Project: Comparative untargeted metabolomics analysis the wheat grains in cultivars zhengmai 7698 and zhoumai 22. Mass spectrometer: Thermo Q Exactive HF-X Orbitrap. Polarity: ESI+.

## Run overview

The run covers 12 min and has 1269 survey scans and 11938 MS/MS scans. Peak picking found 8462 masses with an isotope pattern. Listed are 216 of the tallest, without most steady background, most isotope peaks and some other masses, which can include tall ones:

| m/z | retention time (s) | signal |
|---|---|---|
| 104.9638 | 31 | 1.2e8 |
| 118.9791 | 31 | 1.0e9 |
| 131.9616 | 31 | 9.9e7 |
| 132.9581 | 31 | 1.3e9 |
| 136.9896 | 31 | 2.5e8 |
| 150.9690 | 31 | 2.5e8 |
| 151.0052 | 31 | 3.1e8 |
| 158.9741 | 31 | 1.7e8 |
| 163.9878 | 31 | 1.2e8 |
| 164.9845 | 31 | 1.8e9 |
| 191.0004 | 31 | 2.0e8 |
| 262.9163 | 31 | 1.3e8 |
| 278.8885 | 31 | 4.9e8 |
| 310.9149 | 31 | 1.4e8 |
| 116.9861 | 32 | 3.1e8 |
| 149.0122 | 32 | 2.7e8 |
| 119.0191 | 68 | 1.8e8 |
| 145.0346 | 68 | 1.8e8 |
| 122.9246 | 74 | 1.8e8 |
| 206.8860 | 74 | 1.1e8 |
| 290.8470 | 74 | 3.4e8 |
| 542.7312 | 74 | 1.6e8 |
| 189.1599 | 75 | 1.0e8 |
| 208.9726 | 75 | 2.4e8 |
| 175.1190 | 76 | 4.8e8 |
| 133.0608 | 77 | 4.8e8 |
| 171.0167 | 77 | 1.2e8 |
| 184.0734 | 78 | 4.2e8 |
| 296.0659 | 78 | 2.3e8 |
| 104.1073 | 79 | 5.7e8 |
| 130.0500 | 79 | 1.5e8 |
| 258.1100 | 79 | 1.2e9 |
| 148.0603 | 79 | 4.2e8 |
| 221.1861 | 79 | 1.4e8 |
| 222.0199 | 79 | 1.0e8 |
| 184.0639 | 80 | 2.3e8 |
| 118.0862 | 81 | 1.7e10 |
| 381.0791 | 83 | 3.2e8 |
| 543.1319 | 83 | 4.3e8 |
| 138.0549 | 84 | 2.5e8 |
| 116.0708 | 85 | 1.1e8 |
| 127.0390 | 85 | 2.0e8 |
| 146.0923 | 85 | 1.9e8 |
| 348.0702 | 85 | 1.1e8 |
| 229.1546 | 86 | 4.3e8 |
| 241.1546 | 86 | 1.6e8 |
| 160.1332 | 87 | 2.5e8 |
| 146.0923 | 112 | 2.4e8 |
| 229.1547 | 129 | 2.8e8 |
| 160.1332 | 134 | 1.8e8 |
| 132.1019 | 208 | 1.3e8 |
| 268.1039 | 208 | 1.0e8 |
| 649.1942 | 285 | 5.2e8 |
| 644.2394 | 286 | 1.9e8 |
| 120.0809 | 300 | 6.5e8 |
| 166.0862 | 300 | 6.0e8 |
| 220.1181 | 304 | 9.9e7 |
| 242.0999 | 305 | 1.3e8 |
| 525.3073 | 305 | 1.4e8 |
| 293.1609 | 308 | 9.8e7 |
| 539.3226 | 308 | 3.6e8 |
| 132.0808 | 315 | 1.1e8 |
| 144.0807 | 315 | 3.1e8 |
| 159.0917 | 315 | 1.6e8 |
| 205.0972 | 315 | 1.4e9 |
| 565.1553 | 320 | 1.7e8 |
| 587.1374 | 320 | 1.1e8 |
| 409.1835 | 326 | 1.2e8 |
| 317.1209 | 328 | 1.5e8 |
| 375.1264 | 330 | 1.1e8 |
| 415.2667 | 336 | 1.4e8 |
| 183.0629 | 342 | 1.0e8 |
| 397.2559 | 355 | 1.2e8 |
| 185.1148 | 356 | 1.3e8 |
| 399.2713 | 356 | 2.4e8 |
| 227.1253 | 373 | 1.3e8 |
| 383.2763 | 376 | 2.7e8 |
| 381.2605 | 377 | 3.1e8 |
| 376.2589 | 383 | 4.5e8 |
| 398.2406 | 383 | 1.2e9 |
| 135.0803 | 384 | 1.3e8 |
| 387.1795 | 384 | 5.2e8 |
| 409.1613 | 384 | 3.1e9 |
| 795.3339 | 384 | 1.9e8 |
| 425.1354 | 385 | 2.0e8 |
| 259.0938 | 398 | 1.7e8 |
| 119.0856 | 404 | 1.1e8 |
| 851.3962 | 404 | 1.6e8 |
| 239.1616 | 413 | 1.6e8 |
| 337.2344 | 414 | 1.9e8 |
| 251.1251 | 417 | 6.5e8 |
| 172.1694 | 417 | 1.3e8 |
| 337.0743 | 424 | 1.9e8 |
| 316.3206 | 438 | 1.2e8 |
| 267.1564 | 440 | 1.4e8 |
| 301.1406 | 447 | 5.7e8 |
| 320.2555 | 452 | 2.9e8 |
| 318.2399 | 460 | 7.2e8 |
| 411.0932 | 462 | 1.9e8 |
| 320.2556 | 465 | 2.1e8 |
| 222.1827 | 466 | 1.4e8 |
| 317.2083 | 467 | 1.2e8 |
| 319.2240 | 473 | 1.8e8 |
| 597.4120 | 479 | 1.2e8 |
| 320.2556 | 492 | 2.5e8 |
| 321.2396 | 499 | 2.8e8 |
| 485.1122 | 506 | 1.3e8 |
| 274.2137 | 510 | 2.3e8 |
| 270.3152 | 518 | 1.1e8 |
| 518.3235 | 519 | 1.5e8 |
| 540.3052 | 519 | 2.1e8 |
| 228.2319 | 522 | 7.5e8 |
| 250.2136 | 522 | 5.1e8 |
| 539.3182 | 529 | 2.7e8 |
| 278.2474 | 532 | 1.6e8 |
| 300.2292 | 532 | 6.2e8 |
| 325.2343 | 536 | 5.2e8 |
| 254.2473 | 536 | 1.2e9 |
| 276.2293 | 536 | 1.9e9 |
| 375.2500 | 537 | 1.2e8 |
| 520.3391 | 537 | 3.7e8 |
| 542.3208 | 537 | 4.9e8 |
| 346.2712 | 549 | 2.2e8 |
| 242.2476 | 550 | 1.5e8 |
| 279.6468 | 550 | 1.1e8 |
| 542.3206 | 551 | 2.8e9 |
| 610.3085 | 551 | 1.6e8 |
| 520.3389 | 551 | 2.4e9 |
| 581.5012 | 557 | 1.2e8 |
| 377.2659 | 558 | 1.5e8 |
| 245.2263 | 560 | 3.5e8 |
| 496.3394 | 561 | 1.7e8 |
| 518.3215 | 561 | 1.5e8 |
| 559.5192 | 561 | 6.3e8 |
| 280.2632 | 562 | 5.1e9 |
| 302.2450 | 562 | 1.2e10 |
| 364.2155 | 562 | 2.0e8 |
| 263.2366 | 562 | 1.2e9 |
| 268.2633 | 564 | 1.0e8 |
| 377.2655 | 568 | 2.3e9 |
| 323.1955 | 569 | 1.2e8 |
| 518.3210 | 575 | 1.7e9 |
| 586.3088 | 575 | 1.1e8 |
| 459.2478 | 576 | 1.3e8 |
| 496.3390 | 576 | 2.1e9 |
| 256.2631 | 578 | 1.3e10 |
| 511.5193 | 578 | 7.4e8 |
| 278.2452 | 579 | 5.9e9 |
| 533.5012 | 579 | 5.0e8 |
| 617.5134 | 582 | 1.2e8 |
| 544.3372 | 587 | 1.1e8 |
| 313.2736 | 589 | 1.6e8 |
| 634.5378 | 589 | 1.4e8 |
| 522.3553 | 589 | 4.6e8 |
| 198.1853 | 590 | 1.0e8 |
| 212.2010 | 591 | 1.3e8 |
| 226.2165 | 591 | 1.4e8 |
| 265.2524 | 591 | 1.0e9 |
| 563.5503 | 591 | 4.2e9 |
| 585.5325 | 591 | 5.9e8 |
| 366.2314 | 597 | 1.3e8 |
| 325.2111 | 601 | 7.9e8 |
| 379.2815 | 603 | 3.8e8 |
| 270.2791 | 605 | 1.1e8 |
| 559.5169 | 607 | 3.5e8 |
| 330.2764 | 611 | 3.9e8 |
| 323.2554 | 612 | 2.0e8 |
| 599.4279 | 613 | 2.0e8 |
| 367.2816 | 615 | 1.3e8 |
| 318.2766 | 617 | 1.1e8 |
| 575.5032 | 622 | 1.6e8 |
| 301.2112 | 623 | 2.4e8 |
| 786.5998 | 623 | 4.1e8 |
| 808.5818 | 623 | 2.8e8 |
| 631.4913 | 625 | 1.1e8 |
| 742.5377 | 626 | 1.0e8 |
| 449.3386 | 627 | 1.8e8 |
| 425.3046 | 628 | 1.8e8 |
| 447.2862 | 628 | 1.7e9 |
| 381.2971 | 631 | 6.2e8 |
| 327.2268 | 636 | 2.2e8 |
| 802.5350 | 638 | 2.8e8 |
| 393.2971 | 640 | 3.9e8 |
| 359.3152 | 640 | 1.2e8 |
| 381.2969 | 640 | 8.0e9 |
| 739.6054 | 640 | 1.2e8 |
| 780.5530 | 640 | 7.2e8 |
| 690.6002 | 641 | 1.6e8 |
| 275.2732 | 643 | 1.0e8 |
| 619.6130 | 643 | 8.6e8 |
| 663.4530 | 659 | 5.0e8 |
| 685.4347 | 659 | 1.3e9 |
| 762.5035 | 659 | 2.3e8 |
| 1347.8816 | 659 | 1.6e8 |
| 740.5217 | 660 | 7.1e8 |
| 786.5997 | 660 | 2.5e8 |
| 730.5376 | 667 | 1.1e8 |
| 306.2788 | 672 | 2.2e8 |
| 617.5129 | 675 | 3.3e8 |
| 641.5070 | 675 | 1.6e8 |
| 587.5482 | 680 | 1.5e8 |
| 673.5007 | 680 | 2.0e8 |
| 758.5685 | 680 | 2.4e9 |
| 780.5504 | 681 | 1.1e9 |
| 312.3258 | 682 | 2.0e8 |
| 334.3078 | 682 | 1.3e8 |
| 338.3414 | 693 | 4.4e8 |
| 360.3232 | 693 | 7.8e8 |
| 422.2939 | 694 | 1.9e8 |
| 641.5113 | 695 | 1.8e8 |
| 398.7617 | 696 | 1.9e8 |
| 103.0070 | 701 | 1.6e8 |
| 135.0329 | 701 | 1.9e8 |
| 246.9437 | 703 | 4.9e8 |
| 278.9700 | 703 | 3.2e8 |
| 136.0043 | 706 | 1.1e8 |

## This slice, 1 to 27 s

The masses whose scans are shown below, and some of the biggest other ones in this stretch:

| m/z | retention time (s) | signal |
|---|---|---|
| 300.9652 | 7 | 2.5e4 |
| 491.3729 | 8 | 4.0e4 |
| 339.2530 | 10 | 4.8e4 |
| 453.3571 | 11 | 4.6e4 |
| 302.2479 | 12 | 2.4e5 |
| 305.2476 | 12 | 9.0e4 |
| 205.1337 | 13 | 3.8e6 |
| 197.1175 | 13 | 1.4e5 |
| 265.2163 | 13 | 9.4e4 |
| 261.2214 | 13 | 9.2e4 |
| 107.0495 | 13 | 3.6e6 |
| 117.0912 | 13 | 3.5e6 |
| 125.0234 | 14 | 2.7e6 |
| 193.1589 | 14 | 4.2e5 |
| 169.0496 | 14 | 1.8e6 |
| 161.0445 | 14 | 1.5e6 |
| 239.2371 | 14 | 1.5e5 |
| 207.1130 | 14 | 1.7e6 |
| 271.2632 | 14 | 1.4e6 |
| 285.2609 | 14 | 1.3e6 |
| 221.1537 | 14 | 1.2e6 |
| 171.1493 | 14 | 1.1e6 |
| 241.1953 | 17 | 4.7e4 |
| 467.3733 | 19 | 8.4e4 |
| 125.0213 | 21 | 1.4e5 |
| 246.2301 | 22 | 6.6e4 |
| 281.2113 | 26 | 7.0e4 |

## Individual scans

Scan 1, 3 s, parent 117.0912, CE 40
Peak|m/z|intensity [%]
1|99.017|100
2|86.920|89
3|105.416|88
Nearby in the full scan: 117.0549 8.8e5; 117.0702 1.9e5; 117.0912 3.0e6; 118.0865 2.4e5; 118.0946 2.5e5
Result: Best ion formula, uncertain: C6H13O2+. This scan alone may not settle the call. Some main peaks are unassigned, so the spectrum may be mixed.

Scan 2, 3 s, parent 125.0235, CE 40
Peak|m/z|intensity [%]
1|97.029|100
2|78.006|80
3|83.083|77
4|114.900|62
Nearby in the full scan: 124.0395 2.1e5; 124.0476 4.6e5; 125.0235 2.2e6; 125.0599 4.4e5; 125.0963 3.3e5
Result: Best ion formula, uncertain: C6H5O3+. May be an in-source fragment. Some main peaks are unassigned, so the spectrum may be mixed.

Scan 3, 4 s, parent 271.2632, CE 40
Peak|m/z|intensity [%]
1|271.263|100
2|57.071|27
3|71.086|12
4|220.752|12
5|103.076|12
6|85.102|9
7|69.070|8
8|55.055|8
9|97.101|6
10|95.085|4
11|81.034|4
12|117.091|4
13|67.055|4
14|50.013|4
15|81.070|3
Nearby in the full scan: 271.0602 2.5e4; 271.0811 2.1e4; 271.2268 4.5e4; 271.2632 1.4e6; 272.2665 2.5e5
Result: Likely formula C17H34O2 ([M+H]+, ion C17H35O2+). Likely class: Fatty Acyls.
Annotated peaks:
- m/z 55.055 C4H7+
- m/z 57.071 C4H9+
- m/z 67.055 C5H7+
- m/z 69.070 C5H9+
- m/z 71.086 C5H11+
- m/z 81.070 C6H9+
- m/z 85.102 C6H13+
- m/z 95.085 C7H11+
- m/z 97.101 C7H13+
- m/z 103.076 C5H11O2+
- m/z 117.091 C6H13O2+
- m/z 271.263 C17H35O2+ precursor

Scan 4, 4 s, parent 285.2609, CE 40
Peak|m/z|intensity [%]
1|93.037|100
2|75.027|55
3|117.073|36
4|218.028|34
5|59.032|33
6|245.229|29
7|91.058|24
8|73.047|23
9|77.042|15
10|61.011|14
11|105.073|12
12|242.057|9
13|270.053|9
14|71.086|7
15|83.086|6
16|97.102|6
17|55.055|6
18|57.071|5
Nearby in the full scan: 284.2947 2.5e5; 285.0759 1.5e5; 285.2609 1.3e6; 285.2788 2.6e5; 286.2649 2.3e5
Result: Low-mass fragments fit 97.102 C7H13+, 83.086 C6H11+, 71.086 C5H11+, 55.055 C4H7+.

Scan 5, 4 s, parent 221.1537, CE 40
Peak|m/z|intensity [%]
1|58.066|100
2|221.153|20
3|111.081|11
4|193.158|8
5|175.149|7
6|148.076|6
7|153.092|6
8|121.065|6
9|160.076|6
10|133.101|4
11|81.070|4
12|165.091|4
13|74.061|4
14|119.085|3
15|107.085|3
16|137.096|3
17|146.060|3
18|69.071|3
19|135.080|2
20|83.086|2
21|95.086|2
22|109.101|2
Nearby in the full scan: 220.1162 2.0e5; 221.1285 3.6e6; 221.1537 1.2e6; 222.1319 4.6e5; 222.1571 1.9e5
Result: Best ion formula, uncertain: C14H21O2+. The spectrum may be mixed.

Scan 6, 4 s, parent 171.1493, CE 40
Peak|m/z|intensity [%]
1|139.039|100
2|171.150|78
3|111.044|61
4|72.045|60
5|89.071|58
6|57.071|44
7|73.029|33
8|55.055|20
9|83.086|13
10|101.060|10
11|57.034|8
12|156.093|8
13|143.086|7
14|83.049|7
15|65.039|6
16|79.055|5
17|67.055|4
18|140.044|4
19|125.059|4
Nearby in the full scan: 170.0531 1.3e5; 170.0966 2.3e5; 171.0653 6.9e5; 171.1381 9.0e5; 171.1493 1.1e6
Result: Best ion formula, uncertain: C9H19N2O+. The spectrum may be mixed.

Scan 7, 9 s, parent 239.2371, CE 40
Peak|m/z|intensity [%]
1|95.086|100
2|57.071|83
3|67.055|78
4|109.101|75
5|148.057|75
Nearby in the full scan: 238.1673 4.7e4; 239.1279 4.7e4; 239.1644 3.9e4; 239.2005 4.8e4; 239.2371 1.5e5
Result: The ion is C16H31O+.
Annotated peaks:
- m/z 57.071 C4H9+
- m/z 67.055 C5H7+
- m/z 95.086 C7H11+
- m/z 109.101 C8H13+

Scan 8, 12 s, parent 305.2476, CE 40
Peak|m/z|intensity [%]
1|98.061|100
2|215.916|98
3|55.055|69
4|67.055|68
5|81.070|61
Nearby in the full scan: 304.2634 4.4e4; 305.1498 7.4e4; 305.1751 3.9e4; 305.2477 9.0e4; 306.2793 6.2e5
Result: Best ion formula, uncertain: C20H33O2+. The spectrum may be mixed.

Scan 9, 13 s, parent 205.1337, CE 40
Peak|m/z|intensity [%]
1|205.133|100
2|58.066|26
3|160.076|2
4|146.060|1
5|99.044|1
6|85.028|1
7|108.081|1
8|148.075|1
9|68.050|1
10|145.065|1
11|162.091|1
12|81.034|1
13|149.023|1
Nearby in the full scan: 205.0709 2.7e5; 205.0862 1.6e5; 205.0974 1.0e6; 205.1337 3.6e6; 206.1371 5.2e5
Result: Likely formula C12H16N2O ([M+H]+, ion C12H17N2O+).
Candidates for C12H16N2O [M+H]+, with the chance of each:
- N-Methylcytisine, CN1CC2CC(C1)c1cccc(=O)n1C2, p=0.48
- none of these, p=0.52
Annotated peaks:
- m/z 58.066 C3H8N+
- m/z 160.076 C10H10NO+ (loss of C2H7N)
- m/z 205.133 C12H17N2O+ precursor

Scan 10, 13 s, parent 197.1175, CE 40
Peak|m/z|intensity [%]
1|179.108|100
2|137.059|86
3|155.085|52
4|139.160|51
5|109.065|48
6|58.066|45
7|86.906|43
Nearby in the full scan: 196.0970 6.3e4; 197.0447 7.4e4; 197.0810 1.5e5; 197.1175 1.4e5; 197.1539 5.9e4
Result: Best ion formula, uncertain: C11H17O3+. The spectrum may be mixed.
Candidates for C11H16O3 [M+H]+, with the chance of each:
- 10-hydroxymucidone, CCc1ccc(CC(C)(C)O)c(=O)o1, p=0.34
- 7R-hydroxymucidone, CC(C)Cc1ccc(C(C)O)oc1=O, p=0.11
- none of these, p=0.55
Annotated peaks:
- m/z 109.065 C7H9O+ (loss of C4H8O2)
- m/z 137.059 C8H9O2+ (loss of C3H8O)
- m/z 179.108 C11H15O2+ (loss of H2O)

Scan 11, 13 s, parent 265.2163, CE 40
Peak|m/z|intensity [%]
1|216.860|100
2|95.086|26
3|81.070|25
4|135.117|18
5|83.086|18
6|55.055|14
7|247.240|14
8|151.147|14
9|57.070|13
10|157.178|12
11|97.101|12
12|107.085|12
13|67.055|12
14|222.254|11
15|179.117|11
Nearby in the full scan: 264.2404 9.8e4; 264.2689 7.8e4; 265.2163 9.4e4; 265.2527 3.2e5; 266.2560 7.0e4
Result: The ion is C17H29O2+. The spectrum may be mixed.

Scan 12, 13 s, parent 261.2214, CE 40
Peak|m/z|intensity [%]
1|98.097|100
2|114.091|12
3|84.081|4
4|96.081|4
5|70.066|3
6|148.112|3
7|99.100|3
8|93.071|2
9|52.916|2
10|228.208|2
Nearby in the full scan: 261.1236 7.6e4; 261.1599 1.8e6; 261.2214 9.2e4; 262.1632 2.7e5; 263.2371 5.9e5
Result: Best ion formula, uncertain: C18H29O+. This ion alone may not settle the call. The spectrum may be mixed.

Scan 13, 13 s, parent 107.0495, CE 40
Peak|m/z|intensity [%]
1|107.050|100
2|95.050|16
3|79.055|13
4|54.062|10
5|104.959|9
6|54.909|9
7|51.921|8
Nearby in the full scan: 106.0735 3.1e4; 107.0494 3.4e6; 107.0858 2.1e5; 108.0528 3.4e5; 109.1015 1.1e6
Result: Best ion formula, uncertain: C7H7O+.

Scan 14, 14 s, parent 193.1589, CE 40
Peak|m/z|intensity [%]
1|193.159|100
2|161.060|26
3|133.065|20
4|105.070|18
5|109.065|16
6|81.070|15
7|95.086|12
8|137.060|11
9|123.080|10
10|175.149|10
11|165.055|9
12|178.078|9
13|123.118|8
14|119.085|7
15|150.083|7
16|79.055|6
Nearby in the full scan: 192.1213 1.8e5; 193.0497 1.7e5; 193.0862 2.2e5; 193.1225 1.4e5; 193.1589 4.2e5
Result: The ion is C13H21O+. The spectrum may be mixed.
Candidates for C13H20O [M+H]+, with the chance of each:
- Damascone, CC=CC(=O)C1=C(C)CCCC1(C)C, p=0.24
- 1-[(1R)-2,6,6-trimethylcyclohex-2-en-1-yl]but-2-en-1-one, CC=CC(=O)C1C(C)=CCCC1(C)C, p=0.11
- 1-(2,6,6-trimethylcyclohex-3-en-1-yl)but-2-en-1-one, CC=CC(=O)C1C(C)C=CCC1(C)C, p=0.09
- none of these, p=0.56
Annotated peaks:
- m/z 79.055 C6H7+
- m/z 81.070 C6H9+
- m/z 95.086 C7H11+ (loss of C6H10O)
- m/z 105.070 C8H9+ (loss of C5H12O)
- m/z 109.065 C7H9O+ (loss of C6H12)
- m/z 119.085 C9H11+ (loss of C4H10O)
- m/z 123.080 C8H11O+ (loss of C5H10)
- m/z 123.118 C9H15+ (loss of C4H6O)
- m/z 175.149 C13H19+ (loss of H2O)
- m/z 193.159 C13H21O+ precursor

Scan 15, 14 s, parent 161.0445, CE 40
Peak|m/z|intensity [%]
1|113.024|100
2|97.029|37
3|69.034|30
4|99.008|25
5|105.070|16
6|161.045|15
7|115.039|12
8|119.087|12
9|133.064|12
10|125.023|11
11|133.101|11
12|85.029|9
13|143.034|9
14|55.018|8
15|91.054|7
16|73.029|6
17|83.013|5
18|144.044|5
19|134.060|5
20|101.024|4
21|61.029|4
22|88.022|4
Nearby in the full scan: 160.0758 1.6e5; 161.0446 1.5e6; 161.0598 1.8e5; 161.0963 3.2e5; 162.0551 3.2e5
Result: The ion is C6H9O5+.
Annotated peaks:
- m/z 55.018 C3H3O+
- m/z 61.029 C2H5O2+
- m/z 69.034 C4H5O+ (loss of C2H4O4)
- m/z 73.029 C3H5O2+ (loss of C3H4O3)
- m/z 83.013 C4H3O2+ (loss of C2H6O3)
- m/z 85.029 C4H5O2+ (loss of C2H4O3)
- m/z 97.029 C5H5O2+ (loss of CH2O2 + H2O)
- m/z 99.008 C4H3O3+ (loss of C2H6O2)
- m/z 101.024 C4H5O3+ (loss of C2H4O2)
- m/z 113.024 C5H5O3+ (loss of CH4O2)
- m/z 115.039 C5H7O3+ (loss of CH2O2)
- m/z 125.023 C6H5O3+ (loss of 2 H2O)
- m/z 143.034 C6H7O4+ (loss of H2O)
- m/z 161.045 C6H9O5+ precursor

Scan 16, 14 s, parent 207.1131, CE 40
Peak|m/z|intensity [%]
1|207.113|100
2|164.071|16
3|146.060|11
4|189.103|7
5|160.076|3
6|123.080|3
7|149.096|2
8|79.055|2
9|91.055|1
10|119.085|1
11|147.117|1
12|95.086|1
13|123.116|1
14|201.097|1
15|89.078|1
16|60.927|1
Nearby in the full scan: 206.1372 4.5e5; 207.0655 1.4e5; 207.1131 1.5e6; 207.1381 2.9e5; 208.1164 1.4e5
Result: Likely formula C11H14N2O2 ([M+H]+, ion C11H15N2O2+).
Annotated peaks:
- m/z 79.055 C6H7+
- m/z 91.055 C7H7+
- m/z 95.086 C7H11+
- m/z 119.085 C9H11+ (loss of C2H4N2O2)
- m/z 123.080 C8H11O+ (loss of C3H4N2O)
- m/z 146.060 C9H8NO+ (loss of C2H7NO)
- m/z 149.096 C10H13O+ (loss of CH2N2O)
- m/z 160.076 C10H10NO+ (loss of CH5NO)
- m/z 164.071 C9H10NO2+ (loss of C2H5N)
- m/z 189.103 C11H13N2O+ (loss of H2O)
- m/z 207.113 C11H15N2O2+ precursor

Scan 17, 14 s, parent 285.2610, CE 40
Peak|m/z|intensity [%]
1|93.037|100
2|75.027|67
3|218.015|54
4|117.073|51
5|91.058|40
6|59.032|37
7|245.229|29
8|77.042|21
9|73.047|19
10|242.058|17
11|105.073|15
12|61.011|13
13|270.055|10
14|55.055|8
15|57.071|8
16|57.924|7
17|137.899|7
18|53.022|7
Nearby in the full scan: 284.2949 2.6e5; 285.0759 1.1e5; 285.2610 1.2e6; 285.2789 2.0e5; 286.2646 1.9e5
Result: Low-mass fragments fit 57.071 C4H9+, 55.055 C4H7+.

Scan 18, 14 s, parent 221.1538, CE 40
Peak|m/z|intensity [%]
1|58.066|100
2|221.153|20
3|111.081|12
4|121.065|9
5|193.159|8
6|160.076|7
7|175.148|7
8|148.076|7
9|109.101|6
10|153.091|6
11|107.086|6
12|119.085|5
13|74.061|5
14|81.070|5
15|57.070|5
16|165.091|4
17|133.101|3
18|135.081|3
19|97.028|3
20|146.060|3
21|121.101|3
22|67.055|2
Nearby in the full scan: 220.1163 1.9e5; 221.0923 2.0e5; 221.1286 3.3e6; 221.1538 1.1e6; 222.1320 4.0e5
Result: Best ion formula, uncertain: C14H21O2+. The spectrum may be mixed.

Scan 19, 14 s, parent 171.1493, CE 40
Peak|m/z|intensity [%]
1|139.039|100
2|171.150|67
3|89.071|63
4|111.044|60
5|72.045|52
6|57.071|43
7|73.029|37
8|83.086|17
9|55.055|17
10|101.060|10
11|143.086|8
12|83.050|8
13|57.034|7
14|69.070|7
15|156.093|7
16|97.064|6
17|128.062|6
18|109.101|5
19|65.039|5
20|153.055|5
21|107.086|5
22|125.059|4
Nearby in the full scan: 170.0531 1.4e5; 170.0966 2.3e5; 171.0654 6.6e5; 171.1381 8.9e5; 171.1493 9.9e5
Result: Best ion formula, uncertain: C9H19N2O+. The spectrum may be mixed.

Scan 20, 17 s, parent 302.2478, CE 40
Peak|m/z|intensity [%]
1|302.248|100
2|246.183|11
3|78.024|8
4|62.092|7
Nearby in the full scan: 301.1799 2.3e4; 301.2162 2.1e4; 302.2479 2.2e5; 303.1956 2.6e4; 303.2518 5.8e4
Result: The ion is C20H32NO+. This scan alone may not settle the call.

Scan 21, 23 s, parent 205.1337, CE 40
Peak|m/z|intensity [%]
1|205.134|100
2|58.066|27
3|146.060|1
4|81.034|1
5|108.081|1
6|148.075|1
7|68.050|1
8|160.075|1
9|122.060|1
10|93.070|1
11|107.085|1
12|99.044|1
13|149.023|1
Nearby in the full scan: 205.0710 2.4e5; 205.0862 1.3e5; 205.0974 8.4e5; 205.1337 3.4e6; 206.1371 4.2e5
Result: Likely formula C12H16N2O ([M+H]+, ion C12H17N2O+).
Candidates for C12H16N2O [M+H]+, with the chance of each:
- N-Methylcytisine, CN1CC2CC(C1)c1cccc(=O)n1C2, p=0.48
- none of these, p=0.52
Annotated peaks:
- m/z 58.066 C3H8N+
- m/z 146.060 C9H8NO+ (loss of C3H9N)
- m/z 205.134 C12H17N2O+ precursor

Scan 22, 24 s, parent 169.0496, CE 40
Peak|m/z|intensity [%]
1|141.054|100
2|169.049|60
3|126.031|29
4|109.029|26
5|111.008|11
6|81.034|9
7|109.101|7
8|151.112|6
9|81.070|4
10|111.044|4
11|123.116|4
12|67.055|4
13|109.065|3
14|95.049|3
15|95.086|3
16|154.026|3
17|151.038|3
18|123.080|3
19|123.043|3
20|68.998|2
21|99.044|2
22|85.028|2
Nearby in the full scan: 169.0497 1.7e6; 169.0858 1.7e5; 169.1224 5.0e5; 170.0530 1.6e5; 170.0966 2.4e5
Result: Likely formula C8H8O4 ([M+H]+, ion C8H9O4+).
Annotated peaks:
- m/z 81.034 C5H5O+ (loss of C3H4O3)
- m/z 81.070 C6H9+ (loss of C2O4)
- m/z 109.029 C6H5O2+ (loss of C2H4O2)
- m/z 111.008 C5H3O3+ (loss of C3H6O)
- m/z 126.031 C6H6O3+•
- m/z 141.054 C7H9O3+ (loss of CO)
- m/z 169.049 C8H9O4+ precursor

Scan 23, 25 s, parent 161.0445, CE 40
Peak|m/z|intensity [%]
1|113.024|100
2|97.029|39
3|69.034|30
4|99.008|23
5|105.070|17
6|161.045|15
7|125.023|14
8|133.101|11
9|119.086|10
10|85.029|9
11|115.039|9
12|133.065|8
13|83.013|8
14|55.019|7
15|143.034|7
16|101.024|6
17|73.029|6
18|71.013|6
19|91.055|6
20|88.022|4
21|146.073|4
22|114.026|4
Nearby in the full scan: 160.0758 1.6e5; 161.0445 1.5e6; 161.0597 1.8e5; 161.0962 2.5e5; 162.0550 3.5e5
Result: The ion is C6H9O5+.
Candidates, with the chance of each:
- Glucono-1,5-lactone, O=C1OC(CO)C(O)C(O)C1O as [M+H-H2O]+, p=0.23
- ribo-Hexos-3-ulose, O=CC(O)C(=O)C(O)C(O)CO as [M+H-H2O]+, p=0.11
- 3-dehydrolevoglucosan, O=C1C(O)C2COC(O2)C1O as [M+H]+, p=0.09
- Gluconic acid, O=C(O)C(O)C(O)C(O)C(O)CO as [M+H-2H2O]+, p=0.05
- none of these, p=0.52
Annotated peaks:
- m/z 55.019 C3H3O+
- m/z 69.034 C4H5O+ (loss of C2H4O4)
- m/z 71.013 C3H3O2+ (loss of C3H6O3)
- m/z 73.029 C3H5O2+ (loss of C3H4O3)
- m/z 83.013 C4H3O2+ (loss of C2H6O3)
- m/z 85.029 C4H5O2+ (loss of C2H4O3)
- m/z 97.029 C5H5O2+ (loss of CH2O2 + H2O)
- m/z 99.008 C4H3O3+ (loss of C2H6O2)
- m/z 101.024 C4H5O3+ (loss of C2H4O2)
- m/z 113.024 C5H5O3+ (loss of CH4O2)
- m/z 115.039 C5H7O3+ (loss of CH2O2)
- m/z 125.023 C6H5O3+ (loss of 2 H2O)
- m/z 143.034 C6H7O4+ (loss of H2O)
- m/z 161.045 C6H9O5+ precursor

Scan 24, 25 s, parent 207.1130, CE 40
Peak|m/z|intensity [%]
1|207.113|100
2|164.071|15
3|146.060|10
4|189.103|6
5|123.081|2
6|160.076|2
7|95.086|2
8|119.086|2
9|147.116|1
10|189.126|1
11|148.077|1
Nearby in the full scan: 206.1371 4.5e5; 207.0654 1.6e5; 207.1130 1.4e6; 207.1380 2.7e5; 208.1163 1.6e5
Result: Likely formula C11H14N2O2 ([M+H]+, ion C11H15N2O2+).
Annotated peaks:
- m/z 95.086 C7H11+
- m/z 119.086 C9H11+ (loss of C2H4N2O2)
- m/z 123.081 C8H11O+ (loss of C3H4N2O)
- m/z 146.060 C9H8NO+ (loss of C2H7NO)
- m/z 148.077 C9H10NO+ (loss of C2H5NO)
- m/z 160.076 C10H10NO+ (loss of CH5NO)
- m/z 164.071 C9H10NO2+ (loss of C2H5N)
- m/z 189.103 C11H13N2O+ (loss of H2O)
- m/z 207.113 C11H15N2O2+ precursor

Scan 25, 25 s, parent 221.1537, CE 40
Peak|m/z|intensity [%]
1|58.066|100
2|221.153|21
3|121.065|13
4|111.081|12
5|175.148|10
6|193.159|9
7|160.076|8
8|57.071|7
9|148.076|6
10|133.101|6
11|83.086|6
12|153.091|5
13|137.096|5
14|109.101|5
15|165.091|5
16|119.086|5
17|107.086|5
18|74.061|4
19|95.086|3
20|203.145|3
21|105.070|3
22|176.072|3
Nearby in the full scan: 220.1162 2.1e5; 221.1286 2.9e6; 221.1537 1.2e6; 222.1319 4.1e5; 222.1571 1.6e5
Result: Best ion formula, uncertain: C14H21O2+. The spectrum may be mixed.

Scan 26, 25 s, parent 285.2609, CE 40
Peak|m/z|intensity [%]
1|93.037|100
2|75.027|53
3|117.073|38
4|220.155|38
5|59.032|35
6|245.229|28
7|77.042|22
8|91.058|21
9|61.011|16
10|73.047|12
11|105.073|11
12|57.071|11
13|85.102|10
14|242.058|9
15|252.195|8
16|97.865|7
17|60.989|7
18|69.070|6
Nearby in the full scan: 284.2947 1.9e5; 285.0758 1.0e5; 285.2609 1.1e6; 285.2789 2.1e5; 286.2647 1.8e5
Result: Best ion formula, uncertain: C18H35O2+. The selected precursor is its M+2 isotope peak.

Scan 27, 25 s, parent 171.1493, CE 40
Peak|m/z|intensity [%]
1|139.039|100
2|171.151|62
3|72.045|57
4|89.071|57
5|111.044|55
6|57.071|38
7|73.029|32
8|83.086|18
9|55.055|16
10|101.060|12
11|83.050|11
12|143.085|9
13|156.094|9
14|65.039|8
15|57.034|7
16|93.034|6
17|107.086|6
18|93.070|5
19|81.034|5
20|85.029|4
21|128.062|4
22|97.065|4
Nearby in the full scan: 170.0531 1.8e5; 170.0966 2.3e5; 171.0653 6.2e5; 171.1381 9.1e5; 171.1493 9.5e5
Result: Best ion formula, uncertain: C9H19N2O+. The spectrum may be mixed.

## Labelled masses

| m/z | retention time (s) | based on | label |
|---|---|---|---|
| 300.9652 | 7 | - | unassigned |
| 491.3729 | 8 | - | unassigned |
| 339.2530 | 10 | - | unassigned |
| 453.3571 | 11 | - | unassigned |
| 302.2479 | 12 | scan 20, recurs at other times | probably C20H32NO+ (perhaps background, or a peak's tail) |
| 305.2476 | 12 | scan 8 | tentatively C20H33O2+ (the spectrum may be mixed) |
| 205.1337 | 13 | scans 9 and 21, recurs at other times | probably C12H16N2O [M+H]+ (perhaps background, or a peak's tail) |
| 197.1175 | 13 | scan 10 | tentatively C11H17O3+ (the spectrum may be mixed) |
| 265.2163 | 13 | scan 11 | probably C17H29O2+ (the spectrum may be mixed) |
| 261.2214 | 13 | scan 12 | tentatively C18H29O+ (the spectrum may be mixed) |
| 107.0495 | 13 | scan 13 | tentatively C7H7O+ |
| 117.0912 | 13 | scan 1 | tentatively C6H13O2+ (the spectrum may be mixed) |
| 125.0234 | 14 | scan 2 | tentatively C6H5O3+ (the spectrum may be mixed) |
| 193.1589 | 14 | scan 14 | C13H21O+ (the spectrum may be mixed) |
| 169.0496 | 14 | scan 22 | probably C8H8O4 [M+H]+ |
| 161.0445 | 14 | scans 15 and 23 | C6H9O5+ |
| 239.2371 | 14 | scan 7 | C16H31O+ |
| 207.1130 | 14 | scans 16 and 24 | probably C11H14N2O2 [M+H]+ |
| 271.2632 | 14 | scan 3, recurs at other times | probably C17H34O2 [M+H]+ (perhaps background, or a peak's tail) |
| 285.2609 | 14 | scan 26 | perhaps an isotope peak of C18H35O2+ |
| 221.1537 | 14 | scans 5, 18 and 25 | tentatively C14H21O2+ (the spectrum may be mixed) |
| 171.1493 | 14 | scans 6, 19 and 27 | tentatively C9H19N2O+ (the spectrum may be mixed) |
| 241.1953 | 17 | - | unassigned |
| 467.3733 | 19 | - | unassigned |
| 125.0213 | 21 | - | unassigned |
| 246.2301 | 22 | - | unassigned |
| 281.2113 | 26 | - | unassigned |